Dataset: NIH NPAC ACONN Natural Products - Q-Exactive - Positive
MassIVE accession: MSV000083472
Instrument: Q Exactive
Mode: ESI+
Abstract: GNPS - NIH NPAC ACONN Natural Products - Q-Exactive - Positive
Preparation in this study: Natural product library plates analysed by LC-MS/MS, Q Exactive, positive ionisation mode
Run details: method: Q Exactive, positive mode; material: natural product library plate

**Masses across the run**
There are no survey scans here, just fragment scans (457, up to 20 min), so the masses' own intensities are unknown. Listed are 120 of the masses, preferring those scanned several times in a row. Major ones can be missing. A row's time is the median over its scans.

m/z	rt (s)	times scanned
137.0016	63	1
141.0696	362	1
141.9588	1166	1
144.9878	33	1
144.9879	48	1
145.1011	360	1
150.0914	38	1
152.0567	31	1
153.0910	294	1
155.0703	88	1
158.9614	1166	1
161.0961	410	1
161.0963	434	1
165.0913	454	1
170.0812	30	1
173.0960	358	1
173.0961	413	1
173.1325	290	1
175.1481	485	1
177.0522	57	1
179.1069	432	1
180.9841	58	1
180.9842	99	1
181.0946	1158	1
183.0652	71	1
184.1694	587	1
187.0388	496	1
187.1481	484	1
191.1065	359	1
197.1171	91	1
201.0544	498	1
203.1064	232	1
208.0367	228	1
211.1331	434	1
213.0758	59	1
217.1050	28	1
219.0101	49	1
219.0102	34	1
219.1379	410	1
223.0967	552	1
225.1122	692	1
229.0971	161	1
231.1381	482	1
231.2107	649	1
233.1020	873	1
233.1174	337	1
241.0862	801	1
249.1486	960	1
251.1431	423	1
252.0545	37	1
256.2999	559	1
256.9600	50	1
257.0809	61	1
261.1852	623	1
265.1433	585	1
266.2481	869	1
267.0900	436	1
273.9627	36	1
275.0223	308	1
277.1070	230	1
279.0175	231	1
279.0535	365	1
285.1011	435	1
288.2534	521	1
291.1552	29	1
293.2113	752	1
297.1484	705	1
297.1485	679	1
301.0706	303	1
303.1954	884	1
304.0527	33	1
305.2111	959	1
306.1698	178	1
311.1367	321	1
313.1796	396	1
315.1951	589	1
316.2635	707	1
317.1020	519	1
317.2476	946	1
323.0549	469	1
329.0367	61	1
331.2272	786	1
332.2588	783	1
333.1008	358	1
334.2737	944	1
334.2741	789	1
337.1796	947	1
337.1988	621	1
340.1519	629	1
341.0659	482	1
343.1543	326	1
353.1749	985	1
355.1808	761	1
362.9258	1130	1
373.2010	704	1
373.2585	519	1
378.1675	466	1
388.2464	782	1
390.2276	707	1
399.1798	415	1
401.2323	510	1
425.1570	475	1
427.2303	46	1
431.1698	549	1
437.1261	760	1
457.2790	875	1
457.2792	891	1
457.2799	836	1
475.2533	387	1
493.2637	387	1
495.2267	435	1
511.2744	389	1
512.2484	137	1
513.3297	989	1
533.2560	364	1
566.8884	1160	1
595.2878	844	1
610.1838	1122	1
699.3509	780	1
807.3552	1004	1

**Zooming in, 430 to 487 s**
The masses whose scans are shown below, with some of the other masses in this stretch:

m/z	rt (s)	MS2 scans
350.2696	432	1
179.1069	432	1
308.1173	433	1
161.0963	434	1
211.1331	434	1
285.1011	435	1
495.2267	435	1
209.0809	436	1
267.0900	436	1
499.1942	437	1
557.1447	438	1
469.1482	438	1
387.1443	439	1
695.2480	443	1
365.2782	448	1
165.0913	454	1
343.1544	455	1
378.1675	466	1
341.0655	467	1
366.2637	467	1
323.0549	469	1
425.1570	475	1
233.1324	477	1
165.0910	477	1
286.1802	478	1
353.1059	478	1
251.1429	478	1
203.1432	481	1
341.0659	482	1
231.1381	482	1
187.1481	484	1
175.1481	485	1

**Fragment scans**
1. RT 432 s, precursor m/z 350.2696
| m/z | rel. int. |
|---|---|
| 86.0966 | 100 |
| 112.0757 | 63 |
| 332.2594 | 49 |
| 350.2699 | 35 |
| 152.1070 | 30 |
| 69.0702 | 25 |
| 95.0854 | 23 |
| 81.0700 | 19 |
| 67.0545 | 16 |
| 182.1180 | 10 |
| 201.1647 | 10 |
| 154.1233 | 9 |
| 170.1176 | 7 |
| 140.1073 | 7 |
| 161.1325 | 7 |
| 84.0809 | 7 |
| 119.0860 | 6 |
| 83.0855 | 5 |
Ion formula C21H36NO3+; adduct and structure open. Confidence 0.99.
Peaks: 67.0545: C5H7+ | 69.0702: C5H9+ | 81.0700: C6H9+ | 83.0855: C6H11+ | 84.0809: C5H10N+ | 86.0966: C5H12N+ | 95.0854: C7H11+ | 112.0757: C6H10NO+ | 119.0860: C9H11+ | 140.1073: C8H14NO+ | 152.1070: C9H14NO+ | 154.1233: C9H16NO+ | 161.1325: C12H17+ | 170.1176: C9H16NO2+ | 182.1180: C10H16NO2+ | 332.2594: C21H34NO2+ (H2O lost) | 350.2699: C21H36NO3+ (precursor)

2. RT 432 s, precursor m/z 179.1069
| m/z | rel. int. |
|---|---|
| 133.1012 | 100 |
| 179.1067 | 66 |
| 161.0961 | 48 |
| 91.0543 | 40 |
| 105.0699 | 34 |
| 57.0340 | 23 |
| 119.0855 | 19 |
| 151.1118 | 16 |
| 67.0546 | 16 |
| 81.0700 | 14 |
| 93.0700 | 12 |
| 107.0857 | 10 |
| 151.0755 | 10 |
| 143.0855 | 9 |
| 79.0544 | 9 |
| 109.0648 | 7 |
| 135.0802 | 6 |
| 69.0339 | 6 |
Ion formula C11H15O2+; adduct and structure open. Confidence 1.00.
Peaks: 57.0340: C3H5O+ | 67.0546: C5H7+ | 69.0339: C4H5O+ | 79.0544: C6H7+ | 81.0700: C6H9+ (C5H6O2 lost) | 91.0543: C7H7+ (C4H8O2 lost) | 93.0700: C7H9+ (C4H6O2 lost) | 105.0699: C8H9+ (C3H6O2 lost) | 107.0857: C8H11+ (C3H4O2 lost) | 109.0648: C7H9O+ (C4H6O lost) | 119.0855: C9H11+ (C2H4O2 lost) | 133.1012: C10H13+ (CH2O2 lost) | 135.0802: C9H11O+ (C2H4O lost) | 143.0855: C11H11+ (2 H2O lost) | 151.0755: C9H11O2+ (C2H4 lost) | 151.1118: C10H15O+ (CO lost) | 161.0961: C11H13O+ (H2O lost) | 179.1067: C11H15O2+ (precursor)

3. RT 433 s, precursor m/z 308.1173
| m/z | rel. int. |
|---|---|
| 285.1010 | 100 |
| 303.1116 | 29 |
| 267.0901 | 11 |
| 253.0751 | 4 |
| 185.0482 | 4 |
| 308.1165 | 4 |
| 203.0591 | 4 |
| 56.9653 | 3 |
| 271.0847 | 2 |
Likely metal adduct ion. Confidence 0.79.

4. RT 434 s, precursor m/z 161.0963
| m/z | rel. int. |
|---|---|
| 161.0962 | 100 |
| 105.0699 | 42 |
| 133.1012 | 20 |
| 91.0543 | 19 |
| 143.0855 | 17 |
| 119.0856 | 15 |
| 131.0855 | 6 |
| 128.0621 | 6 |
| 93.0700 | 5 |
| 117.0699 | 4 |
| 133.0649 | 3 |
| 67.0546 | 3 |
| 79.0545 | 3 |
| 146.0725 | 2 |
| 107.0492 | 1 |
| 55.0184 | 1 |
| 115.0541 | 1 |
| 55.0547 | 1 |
Ion formula C11H13O+; adduct and structure open. Possibly formed in the source. Confidence 1.00.
Peaks: 67.0546: C5H7+ (C6H6O lost) | 79.0545: C6H7+ (C5H6O lost) | 91.0543: C7H7+ (C4H6O lost) | 93.0700: C7H9+ (C4H4O lost) | 105.0699: C8H9+ (C3H4O lost) | 117.0699: C9H9+ (C2H4O lost) | 119.0856: C9H11+ (C2H2O lost) | 128.0621: C10H8+• | 131.0855: C10H11+ (CH2O lost) | 133.0649: C9H9O+ (C2H4 lost) | 133.1012: C10H13+ (CO lost) | 143.0855: C11H11+ (H2O lost) | 161.0962: C11H13O+ (precursor)

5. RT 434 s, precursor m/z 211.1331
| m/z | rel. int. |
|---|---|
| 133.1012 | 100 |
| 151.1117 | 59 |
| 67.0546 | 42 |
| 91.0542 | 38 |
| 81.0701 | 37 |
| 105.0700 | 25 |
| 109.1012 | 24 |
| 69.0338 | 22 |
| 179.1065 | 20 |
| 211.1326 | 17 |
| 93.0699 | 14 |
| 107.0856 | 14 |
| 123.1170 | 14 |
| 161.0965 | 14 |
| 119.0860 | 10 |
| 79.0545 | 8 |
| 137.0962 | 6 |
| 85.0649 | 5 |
Ion C12H19O3+, likely [M+H]+ of C12H18O3; structure open. Confidence 0.81.
Peaks: 67.0546: C5H7+ | 69.0338: C4H5O+ | 79.0545: C6H7+ | 81.0701: C6H9+ | 85.0649: C5H9O+ | 91.0542: C7H7+ | 93.0699: C7H9+ | 105.0700: C8H9+ | 107.0856: C8H11+ | 109.1012: C8H13+ | 119.0860: C9H11+ (C3H8O3 lost) | 123.1170: C9H15+ (C3H4O3 lost) | 133.1012: C10H13+ (C2H6O3 lost) | 137.0962: C9H13O+ (C3H6O2 lost) | 151.1117: C10H15O+ (C2H4O2 lost) | 161.0965: C11H13O+ | 179.1065: C11H15O2+ (CH4O lost) | 211.1326: C12H19O3+ (precursor)

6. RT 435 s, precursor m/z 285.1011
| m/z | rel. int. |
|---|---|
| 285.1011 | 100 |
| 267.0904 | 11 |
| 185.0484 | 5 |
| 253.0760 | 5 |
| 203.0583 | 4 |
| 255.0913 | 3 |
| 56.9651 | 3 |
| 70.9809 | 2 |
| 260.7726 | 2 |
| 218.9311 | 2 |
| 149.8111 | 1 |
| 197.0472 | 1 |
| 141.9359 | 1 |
Mass differences fit H2O to 267.0904, CH2O to 255.0913, CH4O to 253.0760. No formula scored well. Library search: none.

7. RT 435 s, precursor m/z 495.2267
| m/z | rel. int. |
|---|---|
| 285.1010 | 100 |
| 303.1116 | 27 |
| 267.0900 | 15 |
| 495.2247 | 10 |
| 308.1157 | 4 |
Ranked ion formulas (unconfirmed): C23H35N4O6S+, score 0.24. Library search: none.

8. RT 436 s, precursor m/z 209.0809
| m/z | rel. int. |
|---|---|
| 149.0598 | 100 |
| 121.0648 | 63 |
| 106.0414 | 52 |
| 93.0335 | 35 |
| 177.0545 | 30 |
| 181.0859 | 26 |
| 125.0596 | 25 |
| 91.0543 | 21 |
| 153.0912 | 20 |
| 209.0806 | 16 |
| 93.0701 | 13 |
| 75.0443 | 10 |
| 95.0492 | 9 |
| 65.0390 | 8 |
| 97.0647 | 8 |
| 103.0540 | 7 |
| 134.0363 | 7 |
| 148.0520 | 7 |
Ion formula C11H13O4+; adduct and structure open. Confidence 1.00.
Peaks: 65.0390: C5H5+ | 75.0443: C3H7O2+ | 91.0543: C7H7+ | 93.0335: C6H5O+ | 93.0701: C7H9+ | 95.0492: C6H7O+ | 97.0647: C6H9O+ | 103.0540: C8H7+ | 106.0414: C7H6O+• | 121.0648: C8H9O+ (C3H4O3 lost) | 125.0596: C7H9O2+ (C4H4O2 lost) | 149.0598: C9H9O2+ (C2H4O2 lost) | 153.0912: C9H13O2+ (C2O2 lost) | 177.0545: C10H9O3+ (CH4O lost) | 181.0859: C10H13O3+ (CO lost) | 209.0806: C11H13O4+ (precursor)

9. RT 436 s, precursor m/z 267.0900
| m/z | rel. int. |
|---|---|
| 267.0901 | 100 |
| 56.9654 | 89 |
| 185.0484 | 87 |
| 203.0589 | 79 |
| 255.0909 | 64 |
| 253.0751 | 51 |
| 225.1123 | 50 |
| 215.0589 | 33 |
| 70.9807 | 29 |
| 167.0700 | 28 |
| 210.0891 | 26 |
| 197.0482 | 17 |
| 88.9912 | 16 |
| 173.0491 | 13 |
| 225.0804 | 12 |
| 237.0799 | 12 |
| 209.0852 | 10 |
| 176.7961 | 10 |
Mass differences fit CH2O to 237.0799, C2H2O to 225.0804. No formula scored well. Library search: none.

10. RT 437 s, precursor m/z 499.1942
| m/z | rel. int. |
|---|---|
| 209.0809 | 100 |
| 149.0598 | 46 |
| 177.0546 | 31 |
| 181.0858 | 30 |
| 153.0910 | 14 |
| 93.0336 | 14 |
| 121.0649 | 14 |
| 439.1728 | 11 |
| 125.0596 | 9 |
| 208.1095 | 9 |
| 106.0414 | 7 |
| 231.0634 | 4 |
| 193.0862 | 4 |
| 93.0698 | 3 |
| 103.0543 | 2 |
Ion C25H32NaO9+, likely [M+Na]+ of C25H32O9; structure open. Confidence 0.73.
Peaks: 93.0336: C6H5O+ | 121.0649: C8H9O+ | 125.0596: C7H9O2+ | 149.0598: C9H9O2+ | 153.0910: C9H13O2+ | 177.0546: C10H9O3+ | 181.0858: C10H13O3+ | 193.0862: C11H13O3+ | 209.0809: C11H13O4+ | 231.0634: C11H12NaO4+ | 439.1728: C23H28NaO7+ (C2H4O2 lost)
Structure candidates for C25H32O9 [M+Na]+, most likely first: COc1cc(C(OC(C)=O)C(C)Oc2c(OC)cc(C=CCO)cc2OC)cc(OC)c1OC (0.15) | COc1cc(C(OC(C)=O)C(C)Oc2c(OC)cc(C3OC3C)cc2OC)cc(OC)c1OC (in silico) (0.04) | C=CCc1cc(OC)c(OC(C)C(OC(C)=O)c2cc(OC)c(OC)c(OC)c2)c(OC)c1O (in silico) (0.03) | COc1cc(C(OC(C)=O)C(C)Oc2c(OC)cc(CC3CO3)cc2OC)cc(OC)c1OC (in silico) (0.03) | not listed (0.75)

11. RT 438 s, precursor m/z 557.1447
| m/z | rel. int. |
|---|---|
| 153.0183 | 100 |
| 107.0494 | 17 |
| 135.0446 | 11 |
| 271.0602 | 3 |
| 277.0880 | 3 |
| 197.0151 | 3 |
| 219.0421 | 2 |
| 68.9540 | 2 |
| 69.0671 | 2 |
Likely Sikokianin C, COc1ccc(C2Oc3cc(O)cc(O)c3C(=O)C2C2C(=O)c3c(O)cc(O)cc3OC2c2ccc(O)cc2)cc1 (C31H24O10, [M+H]+). Confidence 0.77. Class: Flavonoids.
Peaks: 107.0494: C7H7O+ (piece *c1ccc(OC)cc1) | 135.0446: C8H7O2+ | 153.0183: C7H5O4+
Structure candidates for C31H24O10 [M+H]+, most likely first: Sikokianin C, COc1ccc(C2Oc3cc(O)cc(O)c3C(=O)C2C2C(=O)c3c(O)cc(O)cc3OC2c2ccc(O)cc2)cc1 (0.77) | COc1cc(O)c2c(c1)OC(c1ccc(O)cc1)C(C1C(=O)c3c(O)cc(O)cc3OC1c1ccc(O)cc1)C2=O (0.05) | not listed (0.18)

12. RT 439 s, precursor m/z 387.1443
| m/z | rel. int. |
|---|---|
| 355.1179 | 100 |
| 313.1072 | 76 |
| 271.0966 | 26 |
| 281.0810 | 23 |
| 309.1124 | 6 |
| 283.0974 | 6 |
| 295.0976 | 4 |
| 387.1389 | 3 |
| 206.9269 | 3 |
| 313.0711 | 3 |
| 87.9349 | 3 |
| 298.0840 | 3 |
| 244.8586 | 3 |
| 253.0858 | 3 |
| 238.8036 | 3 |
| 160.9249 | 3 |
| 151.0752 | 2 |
Ion formula C21H23O7+; adduct and structure open. Confidence 0.98.
Peaks: 271.0966: C16H15O4+ | 281.0810: C17H13O4+ | 309.1124: C19H17O4+ (C2H6O3 lost) | 313.1072: C18H17O5+ (C3H6O2 lost) | 355.1179: C20H19O6+ (CH4O lost)

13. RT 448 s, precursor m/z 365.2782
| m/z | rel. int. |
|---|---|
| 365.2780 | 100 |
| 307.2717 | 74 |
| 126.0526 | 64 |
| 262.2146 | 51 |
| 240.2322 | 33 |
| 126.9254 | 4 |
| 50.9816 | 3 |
Lauramidopropyl betaine, CCCCCCCCCCCC(=O)NCCC[N+](C)(C)CC(=O)[O-] or a close isomer (C19H38N2O3, [M+Na]+). Confidence 0.94. Class: Carboxylic acids and derivatives.
Peaks: 126.0526: C4H9NNaO2+ | 240.2322: C15H30NO+ | 262.2146: C15H29NNaO+ | 307.2717: C17H36N2NaO+ (C2H2O2 lost) | 365.2780: C19H38N2NaO3+ (precursor)

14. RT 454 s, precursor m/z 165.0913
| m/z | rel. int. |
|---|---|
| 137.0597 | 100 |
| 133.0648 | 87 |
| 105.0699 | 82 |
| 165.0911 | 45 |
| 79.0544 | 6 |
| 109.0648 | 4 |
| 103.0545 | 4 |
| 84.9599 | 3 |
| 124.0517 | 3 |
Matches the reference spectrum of Isoeugenol. Formula C10H12O2, ion [M+H]+, structure CC=Cc1ccc(O)c(OC)c1. (Phenols).
Peaks: 105.0699: C8H9+ (C2H4O2 lost) | 109.0648: C7H9O+ (C3H4O lost) | 133.0648: C9H9O+ (CH4O lost) | 137.0597: C8H9O2+ (C2H4 lost) | 165.0911: C10H13O2+ (precursor)

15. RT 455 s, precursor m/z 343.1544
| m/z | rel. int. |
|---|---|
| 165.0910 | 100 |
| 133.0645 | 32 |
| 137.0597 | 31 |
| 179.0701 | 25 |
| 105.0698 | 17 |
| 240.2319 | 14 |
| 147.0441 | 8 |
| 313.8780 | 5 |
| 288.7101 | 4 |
Ion formula C20H23O5+; adduct and structure open. Confidence 0.99.
Peaks: 105.0698: C8H9+ | 133.0645: C9H9O+ | 137.0597: C8H9O2+ | 147.0441: C9H7O2+ | 165.0910: C10H13O2+ | 179.0701: C10H11O3+

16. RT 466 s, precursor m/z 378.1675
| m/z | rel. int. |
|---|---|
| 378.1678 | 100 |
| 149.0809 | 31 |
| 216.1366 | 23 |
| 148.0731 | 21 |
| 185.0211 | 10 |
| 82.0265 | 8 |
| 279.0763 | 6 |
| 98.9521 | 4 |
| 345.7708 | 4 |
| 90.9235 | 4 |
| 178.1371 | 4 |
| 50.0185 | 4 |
Ion C21H25NNaO4+, likely [M+Na]+ of C21H25NO4; structure open. Confidence 0.70.
Peaks: 82.0265: C2H5NNaO+ | 148.0731: C7H11NNaO+ | 149.0809: C6H13O4+ | 185.0211: C9H6NaO3+ | 216.1366: C12H19NNaO+ | 378.1678: C21H25NNaO4+ (precursor)

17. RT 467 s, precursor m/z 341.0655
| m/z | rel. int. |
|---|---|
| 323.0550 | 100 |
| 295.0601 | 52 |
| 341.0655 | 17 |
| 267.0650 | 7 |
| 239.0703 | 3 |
Ion C18H13O7+, likely [M+H]+ of C18H12O7; structure open. Confidence 0.81. Class: Benzopyrans.
Peaks: 267.0650: C16H11O4+ (C2H2O3 lost) | 295.0601: C17H11O5+ (CH2O2 lost) | 323.0550: C18H11O6+ (H2O lost) | 341.0655: C18H13O7+ (precursor)
Structure candidates for C18H12O7 [M+H]+, most likely first: Austocystin I, COc1c2c(cc3oc4cccc(O)c4c(=O)c13)OC1OC=CC21O (0.07) | O=C1C=C(O)Cc2c1c(O)c1c(O)c3c(cc1c2O)OC1OC=CC31 (0.05) | COc1c2c(cc3c(=O)c4cccc(O)c4oc13)OC1OC=CC21O (0.04) | not listed (0.84)

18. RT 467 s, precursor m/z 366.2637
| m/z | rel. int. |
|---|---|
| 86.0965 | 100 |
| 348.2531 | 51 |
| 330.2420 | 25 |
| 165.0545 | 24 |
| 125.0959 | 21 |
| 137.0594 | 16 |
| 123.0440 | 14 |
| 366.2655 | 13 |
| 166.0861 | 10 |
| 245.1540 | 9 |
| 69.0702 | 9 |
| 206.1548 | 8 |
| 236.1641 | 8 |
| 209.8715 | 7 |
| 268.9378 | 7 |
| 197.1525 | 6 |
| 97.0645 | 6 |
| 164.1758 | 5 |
Ion formula C21H36NO4+; adduct and structure open. Confidence 0.98.
Peaks: 69.0702: C5H9+ | 86.0965: C5H12N+ | 97.0645: C6H9O+ | 123.0440: C7H7O2+ | 125.0959: C8H13O+ | 137.0594: C8H9O2+ | 165.0545: C9H9O3+ | 166.0861: C9H12NO2+ | 206.1548: C13H20NO+ | 236.1641: C14H22NO2+ | 330.2420: C21H32NO2+ (2 H2O lost) | 348.2531: C21H34NO3+ (H2O lost) | 366.2655: C21H36NO4+ (precursor)

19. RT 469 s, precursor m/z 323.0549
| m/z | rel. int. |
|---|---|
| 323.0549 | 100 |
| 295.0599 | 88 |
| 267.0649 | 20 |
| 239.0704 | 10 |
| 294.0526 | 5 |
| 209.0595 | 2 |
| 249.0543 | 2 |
Elutes with scan 17, and the two masses fit one molecule, C18H12O7, as [M+H]+ there and [M+H-H2O]+ here. So this ion is probably C18H11O6+.
Peaks: 239.0704: C15H11O3+ (C3O3 lost) | 267.0649: C16H11O4+ (C2O2 lost) | 295.0599: C17H11O5+ (CO lost) | 323.0549: C18H11O6+ (precursor)

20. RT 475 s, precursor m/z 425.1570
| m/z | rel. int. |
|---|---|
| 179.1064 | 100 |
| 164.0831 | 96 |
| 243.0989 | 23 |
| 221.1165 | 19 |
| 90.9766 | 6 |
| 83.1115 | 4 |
Tentative composition C22H26NaO7+. This scan alone may not settle the call. Confidence 0.89.
Peaks: 164.0831: C10H12O2+• | 179.1064: C11H15O2+ | 221.1165: C13H17O3+ | 243.0989: C13H16NaO3+
Structure candidates for C22H26O7 [M+Na]+, most likely first: COc1c(C)c(O)c(C)c(C)c1C(=O)Oc1c(C)c(C)c(C(=O)O)c(OC)c1C (0.18) | not listed (0.82)

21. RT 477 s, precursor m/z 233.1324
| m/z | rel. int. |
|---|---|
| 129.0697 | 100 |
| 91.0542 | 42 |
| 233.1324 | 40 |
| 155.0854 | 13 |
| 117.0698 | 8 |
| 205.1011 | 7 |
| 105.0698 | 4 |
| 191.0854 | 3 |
Ion formula C18H17+; adduct and structure open. Confidence 1.00.
Peaks: 91.0542: C7H7+ | 105.0698: C8H9+ | 117.0698: C9H9+ | 129.0697: C10H9+ | 155.0854: C12H11+ (C6H6 lost) | 205.1011: C16H13+ (C2H4 lost) | 233.1324: C18H17+ (precursor)

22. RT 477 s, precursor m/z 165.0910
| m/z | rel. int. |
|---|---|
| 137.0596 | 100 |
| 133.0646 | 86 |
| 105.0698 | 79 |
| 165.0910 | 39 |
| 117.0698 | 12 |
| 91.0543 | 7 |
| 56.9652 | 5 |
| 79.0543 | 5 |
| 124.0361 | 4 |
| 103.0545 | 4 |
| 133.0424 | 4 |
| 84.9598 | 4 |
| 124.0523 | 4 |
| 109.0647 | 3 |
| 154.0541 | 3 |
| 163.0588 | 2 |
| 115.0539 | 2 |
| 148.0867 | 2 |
Likely Isoeugenol, CC=Cc1ccc(O)c(OC)c1 or a close isomer (C10H12O2, [M+H]+). Confidence 0.75. Class: Phenols.
Peaks: 79.0543: C6H7+ (C4H6O2 lost) | 91.0543: C7H7+ (C3H6O2 lost) | 105.0698: C8H9+ (C2H4O2 lost) | 117.0698: C9H9+ (CH4O2 lost) | 133.0646: C9H9O+ (CH4O lost) | 137.0596: C8H9O2+ (C2H4 lost) | 165.0910: C10H13O2+ (precursor)
Structure candidates, most likely first: Isoeugenol, CC=Cc1ccc(O)c(OC)c1 as [M+H]+ (0.18) | 4-(1-hydroxypropyl)-2-methoxyphenol, CCC(O)c1ccc(O)c(OC)c1 as [M+H-H2O]+ (0.09) | 4-[(2S)-2-hydroxypropyl]-2-methoxyphenol, COc1cc(CC(C)O)ccc1O as [M+H-H2O]+ (0.05) | 2-methoxy-5-[(E)-prop-1-enyl]phenol, CC=Cc1ccc(OC)c(O)c1 as [M+H]+ (0.03) | not listed (0.65)

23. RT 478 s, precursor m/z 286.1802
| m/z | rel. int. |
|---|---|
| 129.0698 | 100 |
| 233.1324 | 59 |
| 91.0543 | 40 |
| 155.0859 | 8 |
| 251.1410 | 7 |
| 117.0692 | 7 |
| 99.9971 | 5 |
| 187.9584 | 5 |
Ion formula C18H24NO2+; adduct and structure open. Confidence 1.00.
Peaks: 91.0543: C7H7+ | 117.0692: C9H9+ | 129.0698: C10H9+ | 155.0859: C12H11+ | 233.1324: C18H17+ (2 H2O + NH3 lost)
Structure candidates for C18H20O2 [M+NH4]+, most likely first: 3,6-diphenylcyclohexane-1,2-diol, OC1C(c2ccccc2)CCC(c2ccccc2)C1O (0.13) | not listed (0.87)

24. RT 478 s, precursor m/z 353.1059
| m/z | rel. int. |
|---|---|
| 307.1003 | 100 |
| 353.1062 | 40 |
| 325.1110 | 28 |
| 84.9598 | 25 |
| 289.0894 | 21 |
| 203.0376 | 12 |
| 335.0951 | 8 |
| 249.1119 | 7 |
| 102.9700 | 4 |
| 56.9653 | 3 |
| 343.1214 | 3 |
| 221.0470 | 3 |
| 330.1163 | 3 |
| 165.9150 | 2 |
Mass differences fit CO to 325.1110, CH2O2 to 307.1003, CH2O2 + H2O to 289.0894. Ranked ion formulas (unconfirmed): C16H19FN2O4P+, score 0.36; C17H21O6S+, score 0.25. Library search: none.

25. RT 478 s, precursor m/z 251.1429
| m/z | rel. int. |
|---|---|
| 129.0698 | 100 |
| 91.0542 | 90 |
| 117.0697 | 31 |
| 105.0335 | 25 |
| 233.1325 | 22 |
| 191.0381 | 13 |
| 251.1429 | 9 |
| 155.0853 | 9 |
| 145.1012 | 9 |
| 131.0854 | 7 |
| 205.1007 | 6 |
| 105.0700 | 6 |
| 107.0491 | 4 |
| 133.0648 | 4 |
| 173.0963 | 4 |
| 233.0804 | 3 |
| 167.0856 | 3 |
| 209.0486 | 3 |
Ion formula C18H19O+; adduct and structure open. Confidence 1.00.
Peaks: 91.0542: C7H7+ | 105.0335: C7H5O+ | 105.0700: C8H9+ | 107.0491: C7H7O+ | 117.0697: C9H9+ | 129.0698: C10H9+ | 131.0854: C10H11+ | 133.0648: C9H9O+ | 145.1012: C11H13+ | 155.0853: C12H11+ (C6H8O lost) | 205.1007: C16H13+ (C2H6O lost) | 233.1325: C18H17+ (H2O lost) | 251.1429: C18H19O+ (precursor)

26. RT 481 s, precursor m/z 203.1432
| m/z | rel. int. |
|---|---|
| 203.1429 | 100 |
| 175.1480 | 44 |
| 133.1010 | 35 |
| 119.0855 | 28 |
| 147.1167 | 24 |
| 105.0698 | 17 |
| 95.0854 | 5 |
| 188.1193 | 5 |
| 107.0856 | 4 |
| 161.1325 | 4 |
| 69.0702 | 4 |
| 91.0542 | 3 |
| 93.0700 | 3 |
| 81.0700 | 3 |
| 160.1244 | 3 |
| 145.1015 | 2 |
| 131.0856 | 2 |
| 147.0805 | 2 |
Ion formula C14H19O+; adduct and structure open. Confidence 1.00.
Peaks: 69.0702: C5H9+ | 81.0700: C6H9+ | 91.0542: C7H7+ | 93.0700: C7H9+ | 95.0854: C7H11+ | 105.0698: C8H9+ (C6H10O lost) | 107.0856: C8H11+ (C6H8O lost) | 119.0855: C9H11+ (C5H8O lost) | 131.0856: C10H11+ (C4H8O lost) | 133.1010: C10H13+ (C4H6O lost) | 145.1015: C11H13+ (C3H6O lost) | 147.0805: C10H11O+ (C4H8 lost) | 147.1167: C11H15+ (C3H4O lost) | 161.1325: C12H17+ (C2H2O lost) | 175.1480: C13H19+ (CO lost) | 188.1193: C13H16O+• | 203.1429: C14H19O+ (precursor)

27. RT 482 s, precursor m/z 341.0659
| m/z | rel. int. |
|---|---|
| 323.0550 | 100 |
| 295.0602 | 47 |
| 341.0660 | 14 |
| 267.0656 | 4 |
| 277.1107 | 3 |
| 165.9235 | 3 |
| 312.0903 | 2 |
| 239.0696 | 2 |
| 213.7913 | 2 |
Ion C18H13O7+, likely [M+H]+ of C18H12O7; structure open. Confidence 0.81. Class: Benzopyrans.
Peaks: 295.0602: C17H11O5+ (CH2O2 lost) | 323.0550: C18H11O6+ (H2O lost) | 341.0660: C18H13O7+ (precursor)
Structure candidates for C18H12O7 [M+H]+, most likely first: Austocystin I, COc1c2c(cc3oc4cccc(O)c4c(=O)c13)OC1OC=CC21O (0.07) | O=C1C=C(O)Cc2c1c(O)c1c(O)c3c(cc1c2O)OC1OC=CC31 (0.05) | COc1c2c(cc3c(=O)c4cccc(O)c4oc13)OC1OC=CC21O (0.04) | not listed (0.84)

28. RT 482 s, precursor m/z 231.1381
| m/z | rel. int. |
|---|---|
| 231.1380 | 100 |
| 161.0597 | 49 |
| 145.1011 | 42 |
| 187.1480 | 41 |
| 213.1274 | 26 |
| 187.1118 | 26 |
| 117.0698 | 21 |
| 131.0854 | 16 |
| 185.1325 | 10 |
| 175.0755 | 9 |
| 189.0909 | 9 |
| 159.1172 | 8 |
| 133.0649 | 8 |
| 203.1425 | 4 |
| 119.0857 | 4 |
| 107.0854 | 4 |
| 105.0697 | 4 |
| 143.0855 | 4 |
Ion formula C15H19O2+; adduct and structure open. Confidence 1.00.
Peaks: 105.0697: C8H9+ | 107.0854: C8H11+ | 117.0698: C9H9+ | 119.0857: C9H11+ | 131.0854: C10H11+ | 133.0649: C9H9O+ (C6H10O lost) | 143.0855: C11H11+ (C4H8O2 lost) | 145.1011: C11H13+ (C4H6O2 lost) | 159.1172: C12H15+ (C3H4O2 lost) | 161.0597: C10H9O2+ (C5H10 lost) | 175.0755: C11H11O2+ (C4H8 lost) | 185.1325: C14H17+ (CH2O2 lost) | 187.1118: C13H15O+ (C2H4O lost) | 187.1480: C14H19+ (CO2 lost) | 189.0909: C12H13O2+ (C3H6 lost) | 203.1425: C14H19O+ (CO lost) | 213.1274: C15H17O+ (H2O lost) | 231.1380: C15H19O2+ (precursor)

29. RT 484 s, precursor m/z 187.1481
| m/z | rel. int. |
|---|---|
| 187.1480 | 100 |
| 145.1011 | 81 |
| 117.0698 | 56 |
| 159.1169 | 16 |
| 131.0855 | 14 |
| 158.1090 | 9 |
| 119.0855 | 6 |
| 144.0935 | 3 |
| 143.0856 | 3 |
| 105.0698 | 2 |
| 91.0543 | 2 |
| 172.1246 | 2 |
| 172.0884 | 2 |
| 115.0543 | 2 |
Ion formula C14H19+; adduct and structure open. Confidence 1.00.
Peaks: 117.0698: C9H9+ (C5H10 lost) | 119.0855: C9H11+ (C5H8 lost) | 131.0855: C10H11+ (C4H8 lost) | 143.0856: C11H11+ (C3H8 lost) | 145.1011: C11H13+ (C3H6 lost) | 158.1090: C12H14+• | 159.1169: C12H15+ (C2H4 lost) | 187.1480: C14H19+ (precursor)

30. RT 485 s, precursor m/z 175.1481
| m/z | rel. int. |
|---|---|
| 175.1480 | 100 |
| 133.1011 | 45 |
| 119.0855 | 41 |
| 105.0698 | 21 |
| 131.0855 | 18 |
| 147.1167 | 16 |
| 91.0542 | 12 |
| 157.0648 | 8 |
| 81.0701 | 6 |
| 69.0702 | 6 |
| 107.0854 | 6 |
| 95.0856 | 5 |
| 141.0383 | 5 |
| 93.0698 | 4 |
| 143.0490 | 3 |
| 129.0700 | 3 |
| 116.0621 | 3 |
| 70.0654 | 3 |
Ion formula C13H19+; adduct and structure open. Confidence 1.00.
Peaks: 69.0702: C5H9+ | 81.0701: C6H9+ (C7H10 lost) | 91.0542: C7H7+ (C6H12 lost) | 93.0698: C7H9+ (C6H10 lost) | 95.0856: C7H11+ (C6H8 lost) | 105.0698: C8H9+ (C5H10 lost) | 107.0854: C8H11+ (C5H8 lost) | 119.0855: C9H11+ (C4H8 lost) | 131.0855: C10H11+ (C3H8 lost) | 133.1011: C10H13+ (C3H6 lost) | 147.1167: C11H15+ (C2H4 lost) | 175.1480: C13H19+ (precursor)
Structure candidates for C13H20O [M+H-H2O]+, most likely first: 2,5,5-trimethyl-1,3,6,7-tetrahydronaphthalen-2-ol, CC1(O)CC=C2C(=CCCC2(C)C)C1 (0.12) | CC1=CC2=CC(O)CC(C)(C)C2CC1 (in silico) (0.03) | not listed (0.85)

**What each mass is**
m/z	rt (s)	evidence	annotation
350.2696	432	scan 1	C21H36NO3+
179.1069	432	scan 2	C11H15O2+
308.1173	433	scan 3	probably a metal adduct ion
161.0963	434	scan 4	C11H13O+
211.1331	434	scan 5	probably C12H18O3 [M+H]+
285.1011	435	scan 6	not assigned
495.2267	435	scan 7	not assigned
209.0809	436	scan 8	C11H13O4+
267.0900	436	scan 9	not assigned
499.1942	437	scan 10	probably C25H32O9 [M+Na]+
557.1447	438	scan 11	likely Sikokianin C, C31H24O10 [M+H]+
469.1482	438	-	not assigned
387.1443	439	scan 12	C21H23O7+
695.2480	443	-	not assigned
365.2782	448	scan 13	Lauramidopropyl betaine or an isomer, C19H38N2O3 [M+Na]+, usually a lab contaminant
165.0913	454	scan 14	putatively Isoeugenol, C10H12O2 [M+H]+
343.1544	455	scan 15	C20H23O5+
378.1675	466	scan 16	probably C21H25NO4 [M+Na]+
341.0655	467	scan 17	probably C18H12O7 [M+H]+
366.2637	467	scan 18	C21H36NO4+
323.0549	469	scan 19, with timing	probably [M+H-H2O]+ of the molecule that gives 341.0655 (C18H12O7)
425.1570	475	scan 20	tentatively C22H26NaO7+
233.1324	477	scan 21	C18H17+
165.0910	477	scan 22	likely Isoeugenol or an isomer, C10H12O2 [M+H]+
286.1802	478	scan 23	C18H24NO2+
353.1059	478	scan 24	not assigned
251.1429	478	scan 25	C18H19O+
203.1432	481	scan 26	C14H19O+
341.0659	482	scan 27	probably C18H12O7 [M+H]+
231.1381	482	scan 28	C15H19O2+
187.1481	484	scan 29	C14H19+
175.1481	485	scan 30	C13H19+

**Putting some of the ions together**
- At 467 s, 2 masses probably come from one molecule, C18H12O7: 341.0655 [M+H]+ and 323.0549 [M+H-H2O]+.